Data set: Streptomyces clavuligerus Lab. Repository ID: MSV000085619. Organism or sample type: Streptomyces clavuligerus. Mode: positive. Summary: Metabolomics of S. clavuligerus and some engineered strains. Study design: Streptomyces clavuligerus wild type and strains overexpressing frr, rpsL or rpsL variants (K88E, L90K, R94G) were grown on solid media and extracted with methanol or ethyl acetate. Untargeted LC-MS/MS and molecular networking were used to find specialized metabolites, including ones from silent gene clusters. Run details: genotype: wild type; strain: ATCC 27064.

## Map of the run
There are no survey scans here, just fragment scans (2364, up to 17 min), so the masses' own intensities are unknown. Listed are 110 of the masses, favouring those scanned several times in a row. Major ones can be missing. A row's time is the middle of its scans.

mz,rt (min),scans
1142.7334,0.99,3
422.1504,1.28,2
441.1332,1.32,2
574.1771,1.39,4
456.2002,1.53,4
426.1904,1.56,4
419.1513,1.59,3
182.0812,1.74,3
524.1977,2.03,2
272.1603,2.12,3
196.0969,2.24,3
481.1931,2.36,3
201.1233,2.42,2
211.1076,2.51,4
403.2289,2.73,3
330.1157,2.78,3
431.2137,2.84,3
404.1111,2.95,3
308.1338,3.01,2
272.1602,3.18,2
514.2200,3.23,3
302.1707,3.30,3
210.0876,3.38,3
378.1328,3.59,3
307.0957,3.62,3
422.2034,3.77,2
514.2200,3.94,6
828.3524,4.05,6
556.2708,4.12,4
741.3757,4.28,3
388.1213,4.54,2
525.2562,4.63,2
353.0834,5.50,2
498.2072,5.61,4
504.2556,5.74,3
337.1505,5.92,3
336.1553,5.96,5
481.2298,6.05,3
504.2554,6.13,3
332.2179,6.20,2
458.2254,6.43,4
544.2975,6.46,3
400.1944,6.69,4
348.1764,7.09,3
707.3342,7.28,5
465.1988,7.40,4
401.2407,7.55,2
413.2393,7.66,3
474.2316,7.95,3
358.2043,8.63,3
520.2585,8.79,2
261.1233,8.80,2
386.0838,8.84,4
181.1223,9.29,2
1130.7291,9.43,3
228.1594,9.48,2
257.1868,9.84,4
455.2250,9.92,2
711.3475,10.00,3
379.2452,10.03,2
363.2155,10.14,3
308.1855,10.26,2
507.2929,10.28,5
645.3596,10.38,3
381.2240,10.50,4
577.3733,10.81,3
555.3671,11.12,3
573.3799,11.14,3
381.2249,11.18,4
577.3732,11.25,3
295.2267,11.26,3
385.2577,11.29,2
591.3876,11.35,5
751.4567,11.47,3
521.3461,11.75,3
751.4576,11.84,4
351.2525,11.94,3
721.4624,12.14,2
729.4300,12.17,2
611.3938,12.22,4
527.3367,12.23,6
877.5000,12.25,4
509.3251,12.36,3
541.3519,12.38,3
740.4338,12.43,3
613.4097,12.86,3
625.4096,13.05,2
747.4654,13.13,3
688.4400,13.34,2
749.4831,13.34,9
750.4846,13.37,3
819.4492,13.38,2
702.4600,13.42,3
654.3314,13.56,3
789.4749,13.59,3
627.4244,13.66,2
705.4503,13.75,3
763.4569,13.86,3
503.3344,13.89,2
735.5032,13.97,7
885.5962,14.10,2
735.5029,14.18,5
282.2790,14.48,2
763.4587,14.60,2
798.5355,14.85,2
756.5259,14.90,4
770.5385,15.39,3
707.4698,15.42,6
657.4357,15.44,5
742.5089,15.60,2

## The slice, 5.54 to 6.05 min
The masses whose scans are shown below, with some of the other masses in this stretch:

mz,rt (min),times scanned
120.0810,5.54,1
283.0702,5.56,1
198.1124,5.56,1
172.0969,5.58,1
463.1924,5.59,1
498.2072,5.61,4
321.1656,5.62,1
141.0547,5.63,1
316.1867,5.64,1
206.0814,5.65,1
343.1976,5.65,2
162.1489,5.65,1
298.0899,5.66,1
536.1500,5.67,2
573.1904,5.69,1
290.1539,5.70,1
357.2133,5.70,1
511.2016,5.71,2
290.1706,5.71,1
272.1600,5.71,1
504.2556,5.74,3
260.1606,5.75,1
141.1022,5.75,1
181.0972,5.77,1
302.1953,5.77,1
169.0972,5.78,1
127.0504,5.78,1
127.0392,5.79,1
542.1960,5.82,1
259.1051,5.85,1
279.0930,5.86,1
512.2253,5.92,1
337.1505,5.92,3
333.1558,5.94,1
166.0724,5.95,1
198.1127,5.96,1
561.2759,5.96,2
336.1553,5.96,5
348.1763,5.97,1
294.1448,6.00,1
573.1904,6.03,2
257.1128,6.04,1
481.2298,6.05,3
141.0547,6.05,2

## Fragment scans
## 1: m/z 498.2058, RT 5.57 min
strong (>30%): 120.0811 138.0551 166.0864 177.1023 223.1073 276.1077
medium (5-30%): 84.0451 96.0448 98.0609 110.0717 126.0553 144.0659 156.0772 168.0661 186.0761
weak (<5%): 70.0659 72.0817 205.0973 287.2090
Ion C22H32N3O10+, likely [M+H]+ of C22H31N3O10; structure open. Confidence 1.00. Likely class: Carboxylic acids and derivatives.
Assigned peaks: 70.0659 C4H8N+ | 72.0817 C4H10N+ | 84.0451 C4H6NO+ | 96.0448 C5H6NO+ | 98.0609 C5H8NO+ | 110.0717 C5H8N3+ | 120.0811 C8H10N+ | 126.0553 C6H8NO2+ | 138.0551 C7H8NO2+ | 144.0659 C6H10NO3+ | 156.0772 C6H10N3O2+ | 166.0864 C9H12NO2+ | 168.0661 C8H10NO3+ | 177.1023 C10H13N2O+ | 186.0761 C8H12NO4+ | 205.0973 C11H13N2O2+ | 223.1073 C11H15N2O3+ | 276.1077 C11H18NO7+

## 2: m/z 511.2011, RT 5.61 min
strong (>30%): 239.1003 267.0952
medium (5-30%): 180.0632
Ion formula probably C20H32N4NaO10+. Confidence 0.56.
Assigned peaks: 180.0632 C7H11NNaO3+ | 239.1003 C9H16N2NaO4+ | 267.0952 C10H16N2NaO5+

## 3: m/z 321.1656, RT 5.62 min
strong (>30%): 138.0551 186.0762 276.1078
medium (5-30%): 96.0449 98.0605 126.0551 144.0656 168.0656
Ion formula C13H25N2O7+; adduct and structure open. Confidence 1.00. Likely class: Organooxygen compounds.
Assigned peaks: 96.0449 C5H6NO+ | 98.0605 C5H8NO+ | 126.0551 C6H8NO2+ | 138.0551 C7H8NO2+ | 144.0656 C6H10NO3+ | 168.0656 C8H10NO3+ | 186.0762 C8H12NO4+ | 276.1078 C11H18NO7+ (loss of C2H7N)

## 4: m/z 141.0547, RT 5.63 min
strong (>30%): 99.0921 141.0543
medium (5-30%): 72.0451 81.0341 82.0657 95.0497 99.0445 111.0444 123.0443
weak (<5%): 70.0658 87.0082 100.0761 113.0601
Ion formula C7H9O3+; adduct and structure open. Much of the strong signal is not assigned to this ion.

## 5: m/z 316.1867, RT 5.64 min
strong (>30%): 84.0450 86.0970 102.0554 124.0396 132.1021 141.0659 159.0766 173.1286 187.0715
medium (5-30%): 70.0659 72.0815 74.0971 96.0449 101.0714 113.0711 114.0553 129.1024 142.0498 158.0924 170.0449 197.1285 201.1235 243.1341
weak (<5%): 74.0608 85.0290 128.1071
Ion formula probably C14H26N3O5+. Confidence 0.81.
Assigned peaks: 70.0659 C4H8N+ | 72.0815 C4H10N+ | 74.0608 C3H8NO+ | 74.0971 C4H12N+ | 84.0450 C4H6NO+ | 85.0290 C4H5O2+ | 86.0970 C5H12N+ | 96.0449 C5H6NO+ | 101.0714 C4H9N2O+ | 102.0554 C4H8NO2+ | 113.0711 C5H9N2O+ | 114.0553 C5H8NO2+ | 124.0396 C6H6NO2+ | 128.1071 C7H14NO+ | 129.1024 C6H13N2O+ | 132.1021 C6H14NO2+ | 141.0659 C6H9N2O2+ | 142.0498 C6H8NO3+ | 158.0924 C6H12N3O2+ | 159.0766 C6H11N2O3+ | 170.0449 C7H8NO4+ | 173.1286 C8H17N2O2+ | 187.0715 C7H11N2O4+ | 197.1285 C10H17N2O2+ | 201.1235 C9H17N2O3+ | 243.1341 C11H19N2O4+ (loss of C3H7NO)

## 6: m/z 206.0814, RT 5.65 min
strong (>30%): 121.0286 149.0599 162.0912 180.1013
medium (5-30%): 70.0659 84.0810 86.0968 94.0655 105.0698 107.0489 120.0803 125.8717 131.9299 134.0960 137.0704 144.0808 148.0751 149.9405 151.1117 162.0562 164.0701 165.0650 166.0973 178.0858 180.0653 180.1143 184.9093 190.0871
Ion formula probably C11H12NO3+. Confidence 0.78.
Assigned peaks: 70.0659 C4H8N+ | 94.0655 C6H8N+ | 105.0698 C8H9+ | 107.0489 C7H7O+ (loss of C4H5NO2) | 120.0803 C8H10N+ (loss of C3H2O3) | 121.0286 C7H5O2+ (loss of C4H7NO) | 134.0960 C9H12N+ (loss of C2O3) | 144.0808 C10H10N+ (loss of CH2O3) | 148.0751 C9H10NO+ (loss of C2H2O2) | 149.0599 C9H9O2+ (loss of C2H3NO) | 162.0912 C10H12NO+ (loss of CO2) | 164.0701 C9H10NO2+ (loss of C2H2O) | 178.0858 C10H12NO2+ (loss of CO) | 180.0653 C9H10NO3+ (loss of C2H2)

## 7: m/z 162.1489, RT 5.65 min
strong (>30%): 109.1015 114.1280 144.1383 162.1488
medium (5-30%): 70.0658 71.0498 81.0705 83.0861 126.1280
Ion C8H20NO2+, likely [M+H]+ of C8H19NO2; structure open. Confidence 0.87.
Assigned peaks: 70.0658 C4H8N+ | 71.0498 C4H7O+ | 81.0705 C6H9+ | 83.0861 C6H11+ | 109.1015 C8H13+ (loss of 2 H2O + NH3) | 114.1280 C7H16N+ (loss of CH4O2) | 126.1280 C8H16N+ (loss of 2 H2O) | 144.1383 C8H18NO+ (loss of H2O) | 162.1488 precursor

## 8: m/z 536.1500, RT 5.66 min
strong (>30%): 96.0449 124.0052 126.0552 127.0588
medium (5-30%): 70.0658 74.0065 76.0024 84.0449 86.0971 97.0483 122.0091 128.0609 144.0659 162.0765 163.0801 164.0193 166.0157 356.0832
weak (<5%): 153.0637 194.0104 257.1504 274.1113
By mass alone: 162.0765 C6H12NO4+, 144.0659 C6H10NO3+, 126.0552 C6H8NO2+, 96.0449 C5H6NO+, 84.0449 C4H6NO+. No formula scored well. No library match.

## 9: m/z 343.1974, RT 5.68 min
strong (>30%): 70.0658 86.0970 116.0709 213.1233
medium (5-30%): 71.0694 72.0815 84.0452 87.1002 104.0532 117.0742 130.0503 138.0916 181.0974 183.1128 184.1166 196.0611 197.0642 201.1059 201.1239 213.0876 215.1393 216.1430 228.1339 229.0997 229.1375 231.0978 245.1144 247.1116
By mass alone: 138.0916 C8H12NO+, 130.0503 C5H8NO3+, 116.0709 C5H10NO2+, 86.0970 C5H12N+. Possible markers: 86.0970 (leucine or isoleucine immonium). No formula scored well. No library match.

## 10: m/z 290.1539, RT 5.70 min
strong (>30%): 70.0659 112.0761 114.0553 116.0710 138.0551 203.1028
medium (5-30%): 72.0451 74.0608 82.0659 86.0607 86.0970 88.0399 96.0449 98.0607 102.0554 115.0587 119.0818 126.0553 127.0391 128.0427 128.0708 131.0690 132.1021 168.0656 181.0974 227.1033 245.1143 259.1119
Losses from the precursor: CH5N to 259.1119. By mass alone: 132.1021 C6H14NO2+, 128.0708 C6H10NO2+, 127.0391 C6H7O3+, 126.0553 C6H8NO2+, 119.0818 C4H11N2O2+, 116.0710 C5H10NO2+, 114.0553 C5H8NO2+, 112.0761 C6H10NO+, 102.0554 C4H8NO2+, 96.0449 C5H6NO+. No formula scored well. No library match.

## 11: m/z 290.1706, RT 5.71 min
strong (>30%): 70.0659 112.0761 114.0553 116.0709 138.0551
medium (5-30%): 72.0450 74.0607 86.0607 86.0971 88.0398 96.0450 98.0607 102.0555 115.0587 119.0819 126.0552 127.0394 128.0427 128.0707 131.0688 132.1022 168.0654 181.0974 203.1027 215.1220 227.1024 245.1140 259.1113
Ion formula probably C12H24N3O5+. Confidence 0.71.
Assigned peaks: 70.0659 C4H8N+ | 72.0450 C3H6NO+ | 74.0607 C3H8NO+ | 86.0607 C4H8NO+ | 86.0971 C5H12N+ | 88.0398 C3H6NO2+ | 96.0450 C5H6NO+ | 98.0607 C5H8NO+ | 102.0555 C4H8NO2+ | 112.0761 C6H10NO+ | 114.0553 C5H8NO2+ | 116.0709 C5H10NO2+ | 119.0819 C4H11N2O2+ | 126.0552 C6H8NO2+ | 127.0394 C6H7O3+ | 128.0707 C6H10NO2+ | 132.1022 C6H14NO2+ | 138.0551 C7H8NO2+ | 181.0974 C9H13N2O2+ | 203.1027 C8H15N2O4+ (loss of C4H9NO) | 227.1024 C10H15N2O4+ | 245.1140 C10H17N2O5+ (loss of C2H7N)

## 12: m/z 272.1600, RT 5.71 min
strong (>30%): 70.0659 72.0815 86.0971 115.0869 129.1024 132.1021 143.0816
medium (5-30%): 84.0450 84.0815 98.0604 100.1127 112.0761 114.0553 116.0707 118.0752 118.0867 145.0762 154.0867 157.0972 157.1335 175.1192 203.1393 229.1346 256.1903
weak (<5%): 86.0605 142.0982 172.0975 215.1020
Ion formula probably C12H22N3O4+. Another ion of the same compound would help confirm this. Confidence 0.57.
Assigned peaks: 70.0659 C4H8N+ | 72.0815 C4H10N+ | 84.0450 C4H6NO+ | 84.0815 C5H10N+ | 86.0605 C4H8NO+ | 86.0971 C5H12N+ | 98.0604 C5H8NO+ | 100.1127 C6H14N+ | 112.0761 C6H10NO+ | 114.0553 C5H8NO2+ | 115.0869 C5H11N2O+ | 116.0707 C5H10NO2+ | 118.0867 C5H12NO2+ | 129.1024 C6H13N2O+ | 132.1021 C6H14NO2+ | 142.0982 C6H12N3O+ | 143.0816 C6H11N2O2+ | 145.0762 C9H9N2+ | 154.0867 C8H12NO2+ | 157.0972 C7H13N2O2+ | 157.1335 C8H17N2O+ | 172.0975 C8H14NO3+ | 203.1393 C9H19N2O3+ (loss of C3H3NO) | 215.1020 C9H15N2O4+ (loss of C3H7N)

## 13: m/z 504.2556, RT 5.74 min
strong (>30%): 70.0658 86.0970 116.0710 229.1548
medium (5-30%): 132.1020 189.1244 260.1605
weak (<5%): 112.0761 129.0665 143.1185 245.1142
Ion formula probably C22H38N3O10+. Confidence 0.66.
Assigned peaks: 70.0658 C4H8N+ | 86.0970 C5H12N+ | 112.0761 C6H10NO+ | 116.0710 C5H10NO2+ | 129.0665 C5H9N2O2+ | 132.1020 C6H14NO2+ | 143.1185 C7H15N2O+ | 189.1244 C8H17N2O3+ | 229.1548 C11H21N2O3+ | 245.1142 C10H17N2O5+ | 260.1605 C11H22N3O4+

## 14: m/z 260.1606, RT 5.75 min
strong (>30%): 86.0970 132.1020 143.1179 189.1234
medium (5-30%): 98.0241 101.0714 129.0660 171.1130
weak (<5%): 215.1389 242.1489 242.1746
Ion C11H22N3O4+, likely [M+H]+ of C11H21N3O4; structure open. Confidence 0.99. Likely class: Polypeptides.
Assigned peaks: 86.0970 C5H12N+ | 98.0241 C4H4NO2+ | 101.0714 C4H9N2O+ | 129.0660 C5H9N2O2+ | 132.1020 C6H14NO2+ | 143.1179 C7H15N2O+ | 171.1130 C8H15N2O2+ (loss of C3H7NO2) | 189.1234 C8H17N2O3+ (loss of C3H5NO) | 215.1389 C10H19N2O3+ (loss of CH3NO)
Possible structures for C11H21N3O4 [M+H]+ (probability): Ala-Gly-Leu, CC(C)CC(NC(=O)CNC(=O)C(C)N)C(=O)O 0.45 | Ala-Gly-Ile, CCC(C)C(NC(=O)CNC(=O)C(C)N)C(=O)O 0.07 | other 0.48

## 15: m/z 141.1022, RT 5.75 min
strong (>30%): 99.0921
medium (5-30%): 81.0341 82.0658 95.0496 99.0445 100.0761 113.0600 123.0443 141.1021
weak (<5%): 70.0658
Ion C7H13N2O+, likely [M+H]+ of C7H12N2O; structure open. Confidence 0.87.
Assigned peaks: 70.0658 C4H8N+ (loss of C3H5NO) | 81.0341 C5H5O+ (loss of C2H8N2) | 82.0658 C5H8N+ (loss of C2H5NO) | 95.0496 C6H7O+ (loss of CH6N2) | 99.0921 C5H11N2+ (loss of C2H2O) | 100.0761 C5H10NO+ (loss of C2H3N) | 141.1021 precursor
Possible structures for C7H12N2O [M+H]+ (probability): N-(4-cyanobutyl)acetamide, CC(=O)NCCCCC#N 0.45 | other 0.55

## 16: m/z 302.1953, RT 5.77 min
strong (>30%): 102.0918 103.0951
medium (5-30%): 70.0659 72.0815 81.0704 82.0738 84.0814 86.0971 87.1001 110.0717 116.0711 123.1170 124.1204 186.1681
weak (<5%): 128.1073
Tentatively CC1(C)CC(OC(=O)CCC(=O)O)CC(C)(C)N1CCO (C15H27NO5, [M+H]+). Confidence 0.60.
Assigned peaks: 70.0659 C4H8N+ | 72.0815 C4H10N+ | 81.0704 C6H9+ | 84.0814 C5H10N+ | 86.0971 C5H12N+ | 102.0918 C5H12NO+ | 116.0711 C5H10NO2+ | 123.1170 C9H15+ | 128.1073 C7H14NO+
Possible structures for C15H27NO5 [M+H]+ (probability): CC1(C)CC(OC(=O)CCC(=O)O)CC(C)(C)N1CCO 0.60 | CC1(C)CC(O)CC(C)(C)N1CCOC(=O)CCC(=O)O 0.05 | CCON1C(C)(C)CC(OC(=O)CCC(=O)O)CC1(C)C 0.04 | CC(O)N1C(C)(C)CC(OC(=O)CCC(=O)O)CC1(C)C 0.03 | other 0.28

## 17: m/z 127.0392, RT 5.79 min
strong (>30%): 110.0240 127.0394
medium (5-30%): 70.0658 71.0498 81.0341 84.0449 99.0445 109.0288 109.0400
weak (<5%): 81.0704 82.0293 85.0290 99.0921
Ion formula C6H7O3+; adduct and structure open.

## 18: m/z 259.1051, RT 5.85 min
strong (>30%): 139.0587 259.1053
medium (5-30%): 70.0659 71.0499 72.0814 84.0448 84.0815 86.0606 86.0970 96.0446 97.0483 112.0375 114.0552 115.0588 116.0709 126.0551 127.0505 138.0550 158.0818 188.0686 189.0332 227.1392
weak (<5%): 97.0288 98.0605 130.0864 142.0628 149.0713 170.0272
Ion C12H16N2NaO3+, likely [M+Na]+ of C12H16N2O3; structure open. Confidence 0.90. Likely class: Carboxylic acids and derivatives. Another ion of the same compound would help confirm this.
Assigned peaks: 70.0659 C4H8N+ | 71.0499 C4H7O+ | 72.0814 C4H10N+ | 84.0448 C4H6NO+ | 84.0815 C5H10N+ | 86.0606 C4H8NO+ | 86.0970 C5H12N+ | 96.0446 C5H6NO+ | 97.0288 C5H5O2+ | 98.0605 C5H8NO+ | 112.0375 C3H7NNaO2+ | 114.0552 C5H8NO2+ | 116.0709 C5H10NO2+ | 126.0551 C6H8NO2+ | 127.0505 C5H7N2O2+ | 130.0864 C6H12NO2+ | 138.0550 C7H8NO2+ | 142.0628 C8H9NNa+ | 149.0713 C8H9N2O+ | 158.0818 C7H12NO3+ | 188.0686 C9H11NNaO2+ (loss of C3H5NO) | 259.1053 precursor

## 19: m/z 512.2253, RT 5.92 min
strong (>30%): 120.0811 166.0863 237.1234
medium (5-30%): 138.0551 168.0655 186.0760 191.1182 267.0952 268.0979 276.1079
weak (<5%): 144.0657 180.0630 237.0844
By mass alone: 168.0655 C8H10NO3+, 138.0551 C7H8NO2+, 120.0811 C8H10N+. Possible markers: 120.0811 (phenylalanine immonium). No formula scored well. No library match.

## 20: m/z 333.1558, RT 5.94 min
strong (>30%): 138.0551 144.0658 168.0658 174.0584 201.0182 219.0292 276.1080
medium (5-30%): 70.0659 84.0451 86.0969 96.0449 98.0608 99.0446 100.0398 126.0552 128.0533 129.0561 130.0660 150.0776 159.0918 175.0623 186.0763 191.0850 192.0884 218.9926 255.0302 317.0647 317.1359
By mass alone: 168.0658 C8H10NO3+, 159.0918 C10H11N2+, 150.0776 C6H8N5+, 144.0658 C6H10NO3+, 138.0551 C7H8NO2+, 126.0552 C6H8NO2+, 100.0398 C4H6NO2+, 99.0446 C5H7O2+, 96.0449 C5H6NO+, 86.0969 C5H12N+. No formula scored well. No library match.

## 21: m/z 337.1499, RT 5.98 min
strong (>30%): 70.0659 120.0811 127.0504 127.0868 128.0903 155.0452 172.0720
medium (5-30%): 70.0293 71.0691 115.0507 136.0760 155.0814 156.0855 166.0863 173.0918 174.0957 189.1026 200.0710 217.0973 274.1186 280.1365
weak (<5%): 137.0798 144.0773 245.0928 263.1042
[M+H]+ of C15H20N4O5; a weak lead is Gly-Asn-Phe, NCC(=O)NC(CC(N)=O)C(=O)NC(Cc1ccccc1)C(=O)O or something close to it. Confidence 0.65.
Assigned peaks: 70.0293 C3H4NO+ | 70.0659 C4H8N+ | 115.0507 C4H7N2O2+ | 120.0811 C8H10N+ | 127.0504 C5H7N2O2+ | 127.0868 C6H11N2O+ | 136.0760 C8H10NO+ | 144.0773 C5H10N3O2+ | 155.0452 C6H7N2O3+ | 155.0814 C7H11N2O2+ | 166.0863 C9H12NO2+ | 172.0720 C6H10N3O3+ | 173.0918 C7H13N2O3+ | 189.1026 C11H13N2O+ | 200.0710 C12H10NO2+ | 217.0973 C12H13N2O2+ | 245.0928 C13H13N2O3+ (loss of C2H8N2O2) | 274.1186 C14H16N3O3+ (loss of CH5NO2)

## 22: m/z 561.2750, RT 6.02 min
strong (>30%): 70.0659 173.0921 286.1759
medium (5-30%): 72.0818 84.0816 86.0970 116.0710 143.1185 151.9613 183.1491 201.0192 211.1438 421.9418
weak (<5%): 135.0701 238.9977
By mass alone: 173.0921 C7H13N2O3+, 143.1185 C7H15N2O+, 116.0710 C5H10NO2+. No formula scored well. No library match.

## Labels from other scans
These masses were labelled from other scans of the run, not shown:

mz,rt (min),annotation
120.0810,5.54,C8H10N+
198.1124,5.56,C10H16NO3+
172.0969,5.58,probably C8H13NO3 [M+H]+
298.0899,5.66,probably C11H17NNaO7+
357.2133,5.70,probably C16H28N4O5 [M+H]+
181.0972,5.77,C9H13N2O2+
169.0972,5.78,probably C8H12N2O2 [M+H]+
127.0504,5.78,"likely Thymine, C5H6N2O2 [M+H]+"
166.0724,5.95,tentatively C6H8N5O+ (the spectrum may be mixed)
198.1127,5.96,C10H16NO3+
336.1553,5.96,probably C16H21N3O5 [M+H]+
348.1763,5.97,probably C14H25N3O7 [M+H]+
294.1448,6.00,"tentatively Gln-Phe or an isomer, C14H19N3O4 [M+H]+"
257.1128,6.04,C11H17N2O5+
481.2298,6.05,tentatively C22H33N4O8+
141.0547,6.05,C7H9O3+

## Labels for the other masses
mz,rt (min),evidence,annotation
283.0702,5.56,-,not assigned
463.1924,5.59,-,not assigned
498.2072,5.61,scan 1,probably C22H31N3O10 [M+H]+
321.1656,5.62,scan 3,C13H25N2O7+
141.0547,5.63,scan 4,probably C7H9O3+ (the spectrum may be mixed)
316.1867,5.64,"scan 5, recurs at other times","tentatively C14H26N3O5+ (perhaps background, or a peak's tail)"
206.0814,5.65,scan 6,tentatively C11H12NO3+
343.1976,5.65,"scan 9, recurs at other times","not assigned (perhaps background, or a peak's tail)"
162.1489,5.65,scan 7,probably C8H19NO2 [M+H]+
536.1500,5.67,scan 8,not assigned
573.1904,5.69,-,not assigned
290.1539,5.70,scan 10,not assigned
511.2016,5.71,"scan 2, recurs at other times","tentatively C20H32N4NaO10+ (perhaps background, or a peak's tail)"
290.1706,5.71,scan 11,tentatively C12H24N3O5+
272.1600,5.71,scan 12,tentatively C12H22N3O4+
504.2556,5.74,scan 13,tentatively C22H38N3O10+
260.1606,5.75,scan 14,probably C11H21N3O4 [M+H]+
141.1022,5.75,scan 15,probably C7H12N2O [M+H]+
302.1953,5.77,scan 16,"tentatively CC1(C)CC(OC(=O)CCC(=O)O)CC(C)(C)N1CCO, C15H27NO5 [M+H]+, usually a lab contaminant"
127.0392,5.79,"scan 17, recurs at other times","probably C6H7O3+ (perhaps background, or a peak's tail)"
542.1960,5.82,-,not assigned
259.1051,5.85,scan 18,probably C12H16N2O3 [M+Na]+
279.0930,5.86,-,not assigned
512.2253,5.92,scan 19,not assigned
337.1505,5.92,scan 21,"tentatively Gly-Asn-Phe or an isomer, C15H20N4O5 [M+H]+"
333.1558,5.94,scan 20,not assigned
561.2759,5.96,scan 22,not assigned
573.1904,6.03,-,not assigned